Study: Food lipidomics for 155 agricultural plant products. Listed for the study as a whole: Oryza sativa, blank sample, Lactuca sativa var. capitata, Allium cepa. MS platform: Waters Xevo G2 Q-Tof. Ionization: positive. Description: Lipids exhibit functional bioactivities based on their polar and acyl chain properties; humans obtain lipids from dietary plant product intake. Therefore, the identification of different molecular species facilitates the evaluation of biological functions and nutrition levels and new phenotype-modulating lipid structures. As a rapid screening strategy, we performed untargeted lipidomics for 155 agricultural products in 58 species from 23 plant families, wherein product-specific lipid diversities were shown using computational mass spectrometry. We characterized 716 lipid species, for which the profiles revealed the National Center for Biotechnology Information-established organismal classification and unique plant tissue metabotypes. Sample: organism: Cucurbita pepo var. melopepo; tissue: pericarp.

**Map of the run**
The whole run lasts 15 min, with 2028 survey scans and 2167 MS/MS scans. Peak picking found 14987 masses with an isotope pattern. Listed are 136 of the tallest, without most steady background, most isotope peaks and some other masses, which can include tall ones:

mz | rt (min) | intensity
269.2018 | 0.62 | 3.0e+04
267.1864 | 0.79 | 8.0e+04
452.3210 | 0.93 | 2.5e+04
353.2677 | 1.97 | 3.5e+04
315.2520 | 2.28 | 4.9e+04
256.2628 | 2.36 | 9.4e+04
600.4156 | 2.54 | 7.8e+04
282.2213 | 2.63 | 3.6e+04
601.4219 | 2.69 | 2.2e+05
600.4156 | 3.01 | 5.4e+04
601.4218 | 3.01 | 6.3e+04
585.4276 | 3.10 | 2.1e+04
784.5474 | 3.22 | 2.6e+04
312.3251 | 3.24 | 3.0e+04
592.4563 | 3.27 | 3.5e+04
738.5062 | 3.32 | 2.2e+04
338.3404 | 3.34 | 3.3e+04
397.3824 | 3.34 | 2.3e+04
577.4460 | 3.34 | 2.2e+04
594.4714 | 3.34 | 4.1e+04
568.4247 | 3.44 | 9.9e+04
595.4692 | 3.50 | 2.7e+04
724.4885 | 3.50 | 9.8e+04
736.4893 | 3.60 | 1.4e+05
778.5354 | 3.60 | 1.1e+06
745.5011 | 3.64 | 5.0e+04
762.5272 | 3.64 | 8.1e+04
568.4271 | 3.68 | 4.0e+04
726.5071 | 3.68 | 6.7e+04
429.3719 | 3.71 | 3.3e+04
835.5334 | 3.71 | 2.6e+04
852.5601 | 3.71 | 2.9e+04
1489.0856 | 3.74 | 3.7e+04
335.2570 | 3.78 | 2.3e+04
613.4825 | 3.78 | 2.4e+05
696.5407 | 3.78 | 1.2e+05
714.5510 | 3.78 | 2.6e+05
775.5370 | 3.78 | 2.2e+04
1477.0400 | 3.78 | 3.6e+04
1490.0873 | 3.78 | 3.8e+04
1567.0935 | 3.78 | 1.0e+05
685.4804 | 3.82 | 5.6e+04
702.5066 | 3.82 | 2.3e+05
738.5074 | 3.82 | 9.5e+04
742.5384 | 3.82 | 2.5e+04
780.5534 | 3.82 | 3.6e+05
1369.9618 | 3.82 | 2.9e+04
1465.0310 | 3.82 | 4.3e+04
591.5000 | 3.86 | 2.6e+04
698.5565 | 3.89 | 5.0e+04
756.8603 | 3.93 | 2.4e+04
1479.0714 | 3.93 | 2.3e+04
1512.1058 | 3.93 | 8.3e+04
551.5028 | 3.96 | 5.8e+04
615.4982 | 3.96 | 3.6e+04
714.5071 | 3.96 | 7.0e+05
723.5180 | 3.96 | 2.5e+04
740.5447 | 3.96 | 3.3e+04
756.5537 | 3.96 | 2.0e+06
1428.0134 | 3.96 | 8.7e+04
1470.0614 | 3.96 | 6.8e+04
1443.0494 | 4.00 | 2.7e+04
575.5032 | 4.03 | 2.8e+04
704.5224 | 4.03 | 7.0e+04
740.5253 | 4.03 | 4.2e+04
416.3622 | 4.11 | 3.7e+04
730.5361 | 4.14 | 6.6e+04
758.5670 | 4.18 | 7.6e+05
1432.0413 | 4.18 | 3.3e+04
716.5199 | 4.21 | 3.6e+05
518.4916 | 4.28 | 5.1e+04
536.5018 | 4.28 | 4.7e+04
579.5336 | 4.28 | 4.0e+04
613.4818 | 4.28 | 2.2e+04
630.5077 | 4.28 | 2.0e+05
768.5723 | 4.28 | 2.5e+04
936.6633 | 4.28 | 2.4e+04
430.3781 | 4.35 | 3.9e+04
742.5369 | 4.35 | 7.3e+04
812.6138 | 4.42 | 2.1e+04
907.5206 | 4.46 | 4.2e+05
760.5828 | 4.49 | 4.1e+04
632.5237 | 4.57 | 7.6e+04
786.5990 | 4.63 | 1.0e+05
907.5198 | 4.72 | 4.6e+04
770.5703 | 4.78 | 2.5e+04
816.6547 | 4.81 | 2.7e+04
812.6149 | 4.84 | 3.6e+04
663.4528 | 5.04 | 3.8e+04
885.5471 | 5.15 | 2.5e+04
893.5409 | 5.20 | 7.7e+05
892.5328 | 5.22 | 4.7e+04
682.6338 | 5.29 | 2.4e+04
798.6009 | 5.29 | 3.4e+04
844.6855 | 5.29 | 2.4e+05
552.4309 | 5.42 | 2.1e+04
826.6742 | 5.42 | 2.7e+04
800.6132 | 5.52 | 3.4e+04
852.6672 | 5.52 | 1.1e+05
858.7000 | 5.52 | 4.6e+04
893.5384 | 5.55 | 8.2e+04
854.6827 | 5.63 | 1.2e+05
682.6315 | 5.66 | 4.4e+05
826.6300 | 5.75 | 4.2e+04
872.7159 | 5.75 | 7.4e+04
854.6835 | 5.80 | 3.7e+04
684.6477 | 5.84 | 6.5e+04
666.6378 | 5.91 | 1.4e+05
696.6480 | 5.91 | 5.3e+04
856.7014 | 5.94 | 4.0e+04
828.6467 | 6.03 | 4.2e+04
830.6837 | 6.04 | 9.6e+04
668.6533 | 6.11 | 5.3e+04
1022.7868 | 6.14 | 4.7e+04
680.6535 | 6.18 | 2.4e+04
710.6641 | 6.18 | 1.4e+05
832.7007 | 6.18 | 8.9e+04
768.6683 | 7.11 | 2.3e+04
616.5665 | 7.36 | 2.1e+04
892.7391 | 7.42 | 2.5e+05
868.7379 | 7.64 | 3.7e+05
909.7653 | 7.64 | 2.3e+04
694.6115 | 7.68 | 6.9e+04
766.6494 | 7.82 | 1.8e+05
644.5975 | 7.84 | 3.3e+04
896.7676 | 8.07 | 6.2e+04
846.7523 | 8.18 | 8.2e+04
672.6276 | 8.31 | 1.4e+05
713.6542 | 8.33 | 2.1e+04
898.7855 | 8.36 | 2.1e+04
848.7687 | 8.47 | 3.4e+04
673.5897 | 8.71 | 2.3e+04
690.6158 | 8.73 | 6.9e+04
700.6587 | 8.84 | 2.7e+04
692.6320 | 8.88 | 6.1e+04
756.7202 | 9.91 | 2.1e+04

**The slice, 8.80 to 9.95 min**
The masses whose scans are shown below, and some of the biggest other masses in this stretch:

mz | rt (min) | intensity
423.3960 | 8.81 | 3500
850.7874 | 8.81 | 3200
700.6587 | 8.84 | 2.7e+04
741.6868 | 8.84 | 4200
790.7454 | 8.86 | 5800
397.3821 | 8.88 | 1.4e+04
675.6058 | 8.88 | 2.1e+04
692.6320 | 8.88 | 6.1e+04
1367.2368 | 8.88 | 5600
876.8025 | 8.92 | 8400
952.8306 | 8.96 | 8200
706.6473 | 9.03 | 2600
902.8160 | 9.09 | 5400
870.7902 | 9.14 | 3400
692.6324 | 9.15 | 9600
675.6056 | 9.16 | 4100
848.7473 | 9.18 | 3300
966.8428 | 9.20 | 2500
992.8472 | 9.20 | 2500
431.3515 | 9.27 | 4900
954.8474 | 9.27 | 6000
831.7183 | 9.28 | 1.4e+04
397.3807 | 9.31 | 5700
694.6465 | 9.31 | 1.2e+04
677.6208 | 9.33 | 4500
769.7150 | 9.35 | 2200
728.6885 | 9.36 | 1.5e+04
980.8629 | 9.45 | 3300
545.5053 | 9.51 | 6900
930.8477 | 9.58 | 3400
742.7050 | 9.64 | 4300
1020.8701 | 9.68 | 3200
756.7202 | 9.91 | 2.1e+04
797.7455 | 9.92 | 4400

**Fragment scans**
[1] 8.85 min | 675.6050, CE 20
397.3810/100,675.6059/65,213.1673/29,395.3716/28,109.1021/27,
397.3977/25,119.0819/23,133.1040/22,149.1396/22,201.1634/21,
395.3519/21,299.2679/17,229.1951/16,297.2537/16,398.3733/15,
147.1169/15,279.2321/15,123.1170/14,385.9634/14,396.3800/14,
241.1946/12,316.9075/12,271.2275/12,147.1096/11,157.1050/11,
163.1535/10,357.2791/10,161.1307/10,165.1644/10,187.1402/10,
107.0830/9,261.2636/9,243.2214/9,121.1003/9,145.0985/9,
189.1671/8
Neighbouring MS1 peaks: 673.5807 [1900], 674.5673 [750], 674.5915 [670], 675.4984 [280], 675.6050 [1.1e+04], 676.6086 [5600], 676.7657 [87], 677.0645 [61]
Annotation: Composition C47H79O2+; not identified further. This ion alone may not settle the call.

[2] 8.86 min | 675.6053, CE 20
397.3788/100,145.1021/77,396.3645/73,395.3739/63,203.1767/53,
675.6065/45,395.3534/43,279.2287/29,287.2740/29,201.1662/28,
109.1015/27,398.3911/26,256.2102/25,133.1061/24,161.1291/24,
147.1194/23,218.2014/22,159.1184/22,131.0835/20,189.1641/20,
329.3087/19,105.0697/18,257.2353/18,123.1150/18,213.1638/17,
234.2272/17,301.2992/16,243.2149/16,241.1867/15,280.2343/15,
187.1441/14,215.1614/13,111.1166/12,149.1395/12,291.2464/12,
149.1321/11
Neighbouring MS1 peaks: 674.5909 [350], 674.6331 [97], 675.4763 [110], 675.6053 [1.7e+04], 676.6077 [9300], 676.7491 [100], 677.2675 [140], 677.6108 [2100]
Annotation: Composition C47H79O2+; not identified further. This ion alone may not settle the call. Much of the strong signal is not assigned to this ion.

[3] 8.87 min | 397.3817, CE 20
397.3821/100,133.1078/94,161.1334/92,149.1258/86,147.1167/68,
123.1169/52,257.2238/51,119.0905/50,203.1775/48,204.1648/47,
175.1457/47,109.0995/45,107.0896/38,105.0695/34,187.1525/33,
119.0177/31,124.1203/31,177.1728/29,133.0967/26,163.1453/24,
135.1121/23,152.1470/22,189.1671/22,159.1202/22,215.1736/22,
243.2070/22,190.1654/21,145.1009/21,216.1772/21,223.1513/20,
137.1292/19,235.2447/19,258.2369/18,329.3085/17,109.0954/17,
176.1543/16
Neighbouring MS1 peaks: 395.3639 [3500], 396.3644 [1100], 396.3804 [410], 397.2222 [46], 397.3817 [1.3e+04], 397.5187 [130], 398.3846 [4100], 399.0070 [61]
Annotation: Comes out with scan 1, which has this ion among its fragments, so it may be a piece broken off in the ion source. Going by this scan only: Composition C29H49+; not identified further. May be an in-source fragment. Much of the strong signal is not assigned to this ion.

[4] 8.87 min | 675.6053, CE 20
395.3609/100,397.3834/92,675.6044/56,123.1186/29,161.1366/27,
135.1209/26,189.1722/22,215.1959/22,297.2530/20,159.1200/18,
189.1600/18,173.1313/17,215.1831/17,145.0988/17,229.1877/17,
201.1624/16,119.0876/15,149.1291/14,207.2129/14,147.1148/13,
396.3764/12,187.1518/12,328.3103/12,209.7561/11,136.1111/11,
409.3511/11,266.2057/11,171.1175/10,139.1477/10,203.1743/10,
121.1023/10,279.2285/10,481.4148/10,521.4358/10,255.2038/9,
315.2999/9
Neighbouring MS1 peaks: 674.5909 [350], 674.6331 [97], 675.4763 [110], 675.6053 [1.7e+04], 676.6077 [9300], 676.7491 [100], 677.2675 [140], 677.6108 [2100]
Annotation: Best ion formula, uncertain: C47H79O2+. Much of the strong signal is not assigned to this ion.

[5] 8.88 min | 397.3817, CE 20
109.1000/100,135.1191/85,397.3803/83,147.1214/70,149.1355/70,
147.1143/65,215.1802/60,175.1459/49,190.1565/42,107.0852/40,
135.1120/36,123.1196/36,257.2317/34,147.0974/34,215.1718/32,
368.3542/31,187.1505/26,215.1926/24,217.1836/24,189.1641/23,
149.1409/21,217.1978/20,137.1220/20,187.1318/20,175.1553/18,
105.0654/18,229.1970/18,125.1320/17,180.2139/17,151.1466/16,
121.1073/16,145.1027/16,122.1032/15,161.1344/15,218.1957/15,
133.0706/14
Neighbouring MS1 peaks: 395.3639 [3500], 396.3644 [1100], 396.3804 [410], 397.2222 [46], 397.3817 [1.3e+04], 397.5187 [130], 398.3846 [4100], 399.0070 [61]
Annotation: Appears at about the same time as scan 1, whose fragments include this mass, so it may be a piece formed before the scan. Going by this scan only: Composition C29H49+; not identified further. May be an in-source fragment. Much of the strong signal is not assigned to this ion.

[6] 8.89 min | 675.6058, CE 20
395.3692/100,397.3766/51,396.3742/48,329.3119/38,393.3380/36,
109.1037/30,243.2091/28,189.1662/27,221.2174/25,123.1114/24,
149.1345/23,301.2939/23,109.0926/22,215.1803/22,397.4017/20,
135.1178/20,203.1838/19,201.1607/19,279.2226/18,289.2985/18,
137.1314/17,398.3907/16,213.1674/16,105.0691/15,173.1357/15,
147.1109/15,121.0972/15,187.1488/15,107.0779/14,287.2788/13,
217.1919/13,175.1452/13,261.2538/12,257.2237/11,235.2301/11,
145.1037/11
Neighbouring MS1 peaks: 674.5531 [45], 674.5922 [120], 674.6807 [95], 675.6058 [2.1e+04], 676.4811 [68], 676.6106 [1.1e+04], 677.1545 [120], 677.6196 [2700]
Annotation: Composition C47H79O2+; not identified further. This ion alone may not settle the call. Much of the strong signal is not assigned to this ion.

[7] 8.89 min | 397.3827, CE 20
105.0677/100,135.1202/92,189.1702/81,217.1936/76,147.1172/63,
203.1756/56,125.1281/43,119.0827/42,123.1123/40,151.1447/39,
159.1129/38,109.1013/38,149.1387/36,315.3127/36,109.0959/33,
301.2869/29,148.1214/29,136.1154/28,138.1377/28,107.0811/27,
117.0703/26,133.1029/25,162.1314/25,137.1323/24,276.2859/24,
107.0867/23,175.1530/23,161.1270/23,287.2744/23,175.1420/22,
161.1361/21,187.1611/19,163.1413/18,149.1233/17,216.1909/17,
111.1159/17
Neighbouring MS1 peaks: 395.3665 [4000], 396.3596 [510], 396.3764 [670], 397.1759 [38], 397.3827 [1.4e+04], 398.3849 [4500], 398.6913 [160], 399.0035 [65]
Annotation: Appears at about the same time as scan 1, which has this ion among its fragments, so it may be a piece formed before the scan. Going by this scan only: Best ion formula, uncertain: C29H49+. May be an in-source fragment. Much of the strong signal is not assigned to this ion.

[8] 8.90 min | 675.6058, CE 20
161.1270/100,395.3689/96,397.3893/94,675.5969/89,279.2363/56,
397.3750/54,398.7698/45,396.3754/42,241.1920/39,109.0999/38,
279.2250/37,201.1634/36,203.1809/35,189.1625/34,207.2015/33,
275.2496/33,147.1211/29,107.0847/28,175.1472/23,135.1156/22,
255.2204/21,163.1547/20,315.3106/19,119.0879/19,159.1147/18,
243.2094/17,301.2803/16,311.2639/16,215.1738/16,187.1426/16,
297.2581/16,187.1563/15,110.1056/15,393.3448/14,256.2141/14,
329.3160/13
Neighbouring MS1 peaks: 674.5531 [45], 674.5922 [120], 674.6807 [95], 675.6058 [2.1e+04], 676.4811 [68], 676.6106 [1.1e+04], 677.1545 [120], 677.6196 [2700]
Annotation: Fragments with one fitting formula: 163.1547 C6H19N4O+. No formula scored well. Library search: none.

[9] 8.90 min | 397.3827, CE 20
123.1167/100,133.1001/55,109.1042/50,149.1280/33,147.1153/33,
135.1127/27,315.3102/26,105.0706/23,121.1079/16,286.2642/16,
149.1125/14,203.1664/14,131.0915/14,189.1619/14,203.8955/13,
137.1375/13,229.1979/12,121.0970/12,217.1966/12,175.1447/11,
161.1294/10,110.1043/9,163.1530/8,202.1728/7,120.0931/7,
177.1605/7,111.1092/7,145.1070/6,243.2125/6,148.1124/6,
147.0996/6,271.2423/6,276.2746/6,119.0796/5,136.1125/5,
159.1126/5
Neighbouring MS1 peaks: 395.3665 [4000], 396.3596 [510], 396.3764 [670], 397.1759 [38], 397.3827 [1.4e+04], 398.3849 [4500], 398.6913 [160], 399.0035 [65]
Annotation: Appears at about the same time as scan 1, whose fragments include this mass, so it may be a piece broken off in the ion source. From this scan alone: Composition C29H49+; not identified further. May be an in-source fragment.

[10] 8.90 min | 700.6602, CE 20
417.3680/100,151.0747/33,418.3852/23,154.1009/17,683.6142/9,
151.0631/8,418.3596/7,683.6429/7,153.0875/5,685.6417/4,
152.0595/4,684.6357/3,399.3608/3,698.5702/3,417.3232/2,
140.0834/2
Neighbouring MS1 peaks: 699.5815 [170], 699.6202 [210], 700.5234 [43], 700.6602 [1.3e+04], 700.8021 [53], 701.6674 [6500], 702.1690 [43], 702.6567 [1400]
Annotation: Composition C46H86NO3+; not identified further. This scan alone may not settle the call. Much of the strong signal is not assigned to this ion.

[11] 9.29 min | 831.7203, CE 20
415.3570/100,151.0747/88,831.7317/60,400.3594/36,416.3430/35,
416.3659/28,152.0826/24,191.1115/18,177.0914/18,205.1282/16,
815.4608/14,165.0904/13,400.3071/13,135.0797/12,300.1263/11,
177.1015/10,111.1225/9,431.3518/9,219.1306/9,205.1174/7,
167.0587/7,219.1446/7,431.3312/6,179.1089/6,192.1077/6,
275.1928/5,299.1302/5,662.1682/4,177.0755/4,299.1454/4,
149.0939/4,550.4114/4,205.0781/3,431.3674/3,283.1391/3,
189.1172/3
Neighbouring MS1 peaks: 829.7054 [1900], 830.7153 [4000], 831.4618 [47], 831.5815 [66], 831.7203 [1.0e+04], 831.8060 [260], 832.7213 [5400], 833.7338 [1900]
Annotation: Best ion formula, uncertain: C56H95O4+. This scan alone may not settle the call.
Fragment ions:
  m/z 831.7317 precursor
  m/z 431.3518 C28H47O3+
  m/z 431.3312 C31H43O+
  m/z 415.3570 C28H47O2+
  m/z 299.1454 C22H19O+
  m/z 299.1302 C18H19O4+
  m/z 177.0914 C11H13O2+
  m/z 165.0904 C10H13O2+
  m/z 151.0747 C9H11O2+
  m/z 135.0797 C9H11O+

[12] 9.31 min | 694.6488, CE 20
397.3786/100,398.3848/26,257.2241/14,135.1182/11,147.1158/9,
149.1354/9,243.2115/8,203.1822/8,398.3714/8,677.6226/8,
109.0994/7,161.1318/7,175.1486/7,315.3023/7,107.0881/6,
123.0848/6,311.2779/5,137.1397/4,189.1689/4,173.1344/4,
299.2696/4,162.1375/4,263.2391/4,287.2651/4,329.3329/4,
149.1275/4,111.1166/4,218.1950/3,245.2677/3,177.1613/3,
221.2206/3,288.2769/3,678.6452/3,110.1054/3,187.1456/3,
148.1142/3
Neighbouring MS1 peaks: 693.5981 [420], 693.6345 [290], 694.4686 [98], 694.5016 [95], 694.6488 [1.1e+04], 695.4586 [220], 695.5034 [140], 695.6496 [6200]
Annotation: Likely SE 29:1/18:2, CCCCCC=CCC=CCCCCCCCC(=O)OC1CCC2(C)C(=CCC3C2CCC2(C)C(C(C)CCC(CC)C(C)C)CCC32)C1 or a close isomer (C47H80O2, [M+NH4]+).
Possible structures for C47H80O2 [M+NH4]+ (probability):
  SE 29:1/18:2, CCCCCC=CCC=CCCCCCCCC(=O)OC1CCC2(C)C(=CCC3C2CCC2(C)C(C(C)CCC(CC)C(C)C)CCC32)C1: 0.20
  CCCCCCC=CC=CCCCCCCCC(=O)OC1CCC2(C)C(=CCC3C2CCC2(C)C(C(C)CCC(CC)C(C)C)CCC32)C1: 0.14
  CC=C(CCC(C)C1CCC2C3CC=C4CC(OC(=O)CCCCCCCC=CCCCCCCCC)CCC4(C)C3CCC12C)C(C)C: 0.08
  CCCCCCCCCC=CCCCCCCCC(=O)OC1CCC2(C)C(=CCC3C2CCC2(C)C(C(C)C=CC(C)C(C)C)CCC32)C1: 0.06
  CCCCCC1CC1CC1CC1CCCCCCCC(=O)OC1CCC2(C)C(=CCC3C2CCC2(C)C(C(C)CCCC(C)C)CCC32)C1: 0.05
  not listed: 0.47
Fragment ions:
  m/z 677.6226 C47H81O2+
  m/z 397.3786 C29H49+
  m/z 315.3023 C23H39+
  m/z 257.2241 C19H29+
  m/z 243.2115 C18H27+
  m/z 175.1486 C13H19+
  m/z 161.1318 C12H17+
  m/z 147.1158 C11H15+
  m/z 135.1182 C10H15+

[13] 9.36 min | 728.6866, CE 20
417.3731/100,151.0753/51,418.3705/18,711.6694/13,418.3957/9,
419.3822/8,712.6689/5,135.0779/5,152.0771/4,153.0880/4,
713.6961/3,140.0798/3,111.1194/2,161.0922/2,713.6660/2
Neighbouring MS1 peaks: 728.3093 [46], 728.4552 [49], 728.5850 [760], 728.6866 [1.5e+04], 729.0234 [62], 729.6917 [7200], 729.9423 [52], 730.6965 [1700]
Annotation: Ion C48H90NO3+, likely [M+NH4]+ of C48H86O3; structure open.
Possible structures for C48H86O3 [M+NH4]+ (probability):
  CCCCCCCCCCCCCCCCCCCC(=O)Oc1cc2c(c(C)c1C)OC(C)(CCCC(C)CCCC(C)CCCC(C)C)CC2 (in silico): 0.12
  CCCCCCCCCCCCCCCCCCCC(=O)Oc1cc(C)c2c(c1C)CCC(C)(CCCC(C)CCCC(C)CCCC(C)C)O2 (in silico): 0.08
  not listed: 0.80
Fragment ions:
  m/z 711.6694 C48H87O3+
  m/z 418.3705 C27H48NO2+
  m/z 417.3731 C28H49O2+
  m/z 151.0753 C9H11O2+

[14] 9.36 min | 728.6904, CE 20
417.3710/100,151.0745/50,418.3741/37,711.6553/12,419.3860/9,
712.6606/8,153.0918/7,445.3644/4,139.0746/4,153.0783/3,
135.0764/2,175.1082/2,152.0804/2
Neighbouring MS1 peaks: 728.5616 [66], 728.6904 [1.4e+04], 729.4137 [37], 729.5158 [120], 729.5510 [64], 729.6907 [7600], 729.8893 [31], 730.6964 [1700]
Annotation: Ion C48H90NO3+, likely [M+NH4]+ of C48H86O3; structure open.
Possible structures for C48H86O3 [M+NH4]+ (probability):
  CCCCCCCCCCCCCCCCCCCC(=O)Oc1cc2c(c(C)c1C)OC(C)(CCCC(C)CCCC(C)CCCC(C)C)CC2 (in silico): 0.12
  CCCCCCCCCCCCCCCCCCCC(=O)Oc1cc(C)c2c(c1C)CCC(C)(CCCC(C)CCCC(C)CCCC(C)C)O2 (in silico): 0.08
  not listed: 0.80
Fragment ions:
  m/z 712.6606 C47H86NO3+
  m/z 445.3644 C29H49O3+
  m/z 419.3860 C28H51O2+
  m/z 417.3710 C28H49O2+
  m/z 153.0918 C9H13O2+
  m/z 151.0745 C9H11O2+
  m/z 139.0746 C8H11O2+

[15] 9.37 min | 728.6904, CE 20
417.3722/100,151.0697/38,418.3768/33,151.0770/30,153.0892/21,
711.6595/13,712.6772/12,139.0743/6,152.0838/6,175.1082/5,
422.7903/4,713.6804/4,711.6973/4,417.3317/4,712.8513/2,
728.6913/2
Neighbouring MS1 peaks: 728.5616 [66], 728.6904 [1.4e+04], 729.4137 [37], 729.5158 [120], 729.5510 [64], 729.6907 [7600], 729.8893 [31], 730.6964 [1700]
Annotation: Ion C48H90NO3+, likely [M+NH4]+ of C48H86O3; structure open.
Possible structures for C48H86O3 [M+NH4]+ (probability):
  CCCCCCCCCCCCCCCCCCCC(=O)Oc1cc2c(c(C)c1C)OC(C)(CCCC(C)CCCC(C)CCCC(C)C)CC2 (in silico): 0.12
  CCCCCCCCCCCCCCCCCCCC(=O)Oc1cc(C)c2c(c1C)CCC(C)(CCCC(C)CCCC(C)CCCC(C)C)O2 (in silico): 0.08
  not listed: 0.80
Fragment ions:
  m/z 728.6913 precursor
  m/z 711.6595 C48H87O3+
  m/z 417.3722 C28H49O2+
  m/z 153.0892 C9H13O2+
  m/z 151.0770 C9H11O2+
  m/z 139.0743 C8H11O2+

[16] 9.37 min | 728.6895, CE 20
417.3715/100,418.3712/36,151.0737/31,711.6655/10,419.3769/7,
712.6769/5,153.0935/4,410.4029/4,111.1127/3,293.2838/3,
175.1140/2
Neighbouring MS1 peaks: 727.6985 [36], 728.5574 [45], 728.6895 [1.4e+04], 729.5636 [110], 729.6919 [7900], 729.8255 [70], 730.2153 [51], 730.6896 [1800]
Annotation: Best ion formula, uncertain: C48H90NO3+.
Fragment ions:
  m/z 711.6655 C48H87O3+
  m/z 418.3712 C27H48NO2+
  m/z 417.3715 C28H49O2+
  m/z 151.0737 C9H11O2+

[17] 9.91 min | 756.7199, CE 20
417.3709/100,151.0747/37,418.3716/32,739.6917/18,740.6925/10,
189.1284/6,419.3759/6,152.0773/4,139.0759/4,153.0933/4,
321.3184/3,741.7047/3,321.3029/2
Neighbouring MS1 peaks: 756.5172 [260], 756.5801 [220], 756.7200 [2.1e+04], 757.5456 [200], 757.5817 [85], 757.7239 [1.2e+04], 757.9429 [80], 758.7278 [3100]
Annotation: Ion C50H94NO3+, likely [M+NH4]+ of C50H90O3; structure open.
Possible structures for C50H90O3 [M+NH4]+ (probability):
  CCCCCCCCCCCCCCCCCCCCCC(=O)Oc1cc2c(c(C)c1C)OC(C)(CCCC(C)CCCC(C)CCCC(C)C)CC2 (in silico): 0.12
  CCCCCCCCCCCCCCCCCCCCCC(=O)Oc1cc(C)c2c(c1C)CCC(C)(CCCC(C)CCCC(C)CCCC(C)C)O2 (in silico): 0.06
  not listed: 0.82
Fragment ions:
  m/z 740.6925 C49H90NO3+
  m/z 739.6917 C50H91O3+
  m/z 417.3709 C28H49O2+
  m/z 189.1284 C13H17O+
  m/z 151.0747 C9H11O2+
  m/z 139.0759 C8H11O2+

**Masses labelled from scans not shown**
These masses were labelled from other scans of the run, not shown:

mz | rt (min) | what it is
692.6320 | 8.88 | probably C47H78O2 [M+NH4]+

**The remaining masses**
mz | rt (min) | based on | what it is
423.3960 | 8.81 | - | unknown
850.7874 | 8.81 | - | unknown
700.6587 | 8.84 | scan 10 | probably C46H86NO3+ (the spectrum may be mixed)
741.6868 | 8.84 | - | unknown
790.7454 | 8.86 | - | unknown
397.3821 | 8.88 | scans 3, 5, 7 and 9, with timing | C29H49+, probably an in-source fragment of the molecule that gives 675.6058 (C47H79O2+)
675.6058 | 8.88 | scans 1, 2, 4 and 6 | probably C47H79O2+
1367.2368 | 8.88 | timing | probably [2M+NH4]+ of the molecule that gives 692.6320 (C47H78O2)
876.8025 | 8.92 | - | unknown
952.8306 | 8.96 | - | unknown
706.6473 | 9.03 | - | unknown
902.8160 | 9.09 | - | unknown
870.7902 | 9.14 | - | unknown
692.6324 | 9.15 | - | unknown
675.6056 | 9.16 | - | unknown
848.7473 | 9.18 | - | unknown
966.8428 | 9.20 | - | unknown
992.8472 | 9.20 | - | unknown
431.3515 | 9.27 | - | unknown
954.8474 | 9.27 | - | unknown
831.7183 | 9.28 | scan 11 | tentatively C56H95O4+
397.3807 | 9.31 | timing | probably an in-source fragment of the molecule that gives 694.6465 (likely SE 29:1/18:2 or an isomer)
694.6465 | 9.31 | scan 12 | likely SE 29:1/18:2 or an isomer, C47H80O2 [M+NH4]+
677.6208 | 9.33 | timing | probably [M+H]+ of the molecule that gives 694.6465 (likely SE 29:1/18:2 or an isomer)
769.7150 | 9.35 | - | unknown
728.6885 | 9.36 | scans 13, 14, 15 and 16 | probably C48H86O3 [M+NH4]+
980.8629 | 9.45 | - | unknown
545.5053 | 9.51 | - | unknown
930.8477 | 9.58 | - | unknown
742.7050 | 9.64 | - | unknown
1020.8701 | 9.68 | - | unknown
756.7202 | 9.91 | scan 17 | probably C50H90O3 [M+NH4]+
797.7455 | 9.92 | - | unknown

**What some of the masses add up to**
- At 8.88 min, 2 masses probably come from one molecule, C47H78O2: 692.6320 [M+NH4]+ and 1367.2368 [2M+NH4]+.
- At 9.31 min, 3 masses probably come from one molecule, likely SE 29:1/18:2 or an isomer (C47H80O2): 694.6465 [M+NH4]+, 677.6208 [M+H]+ and 397.3807 fragment.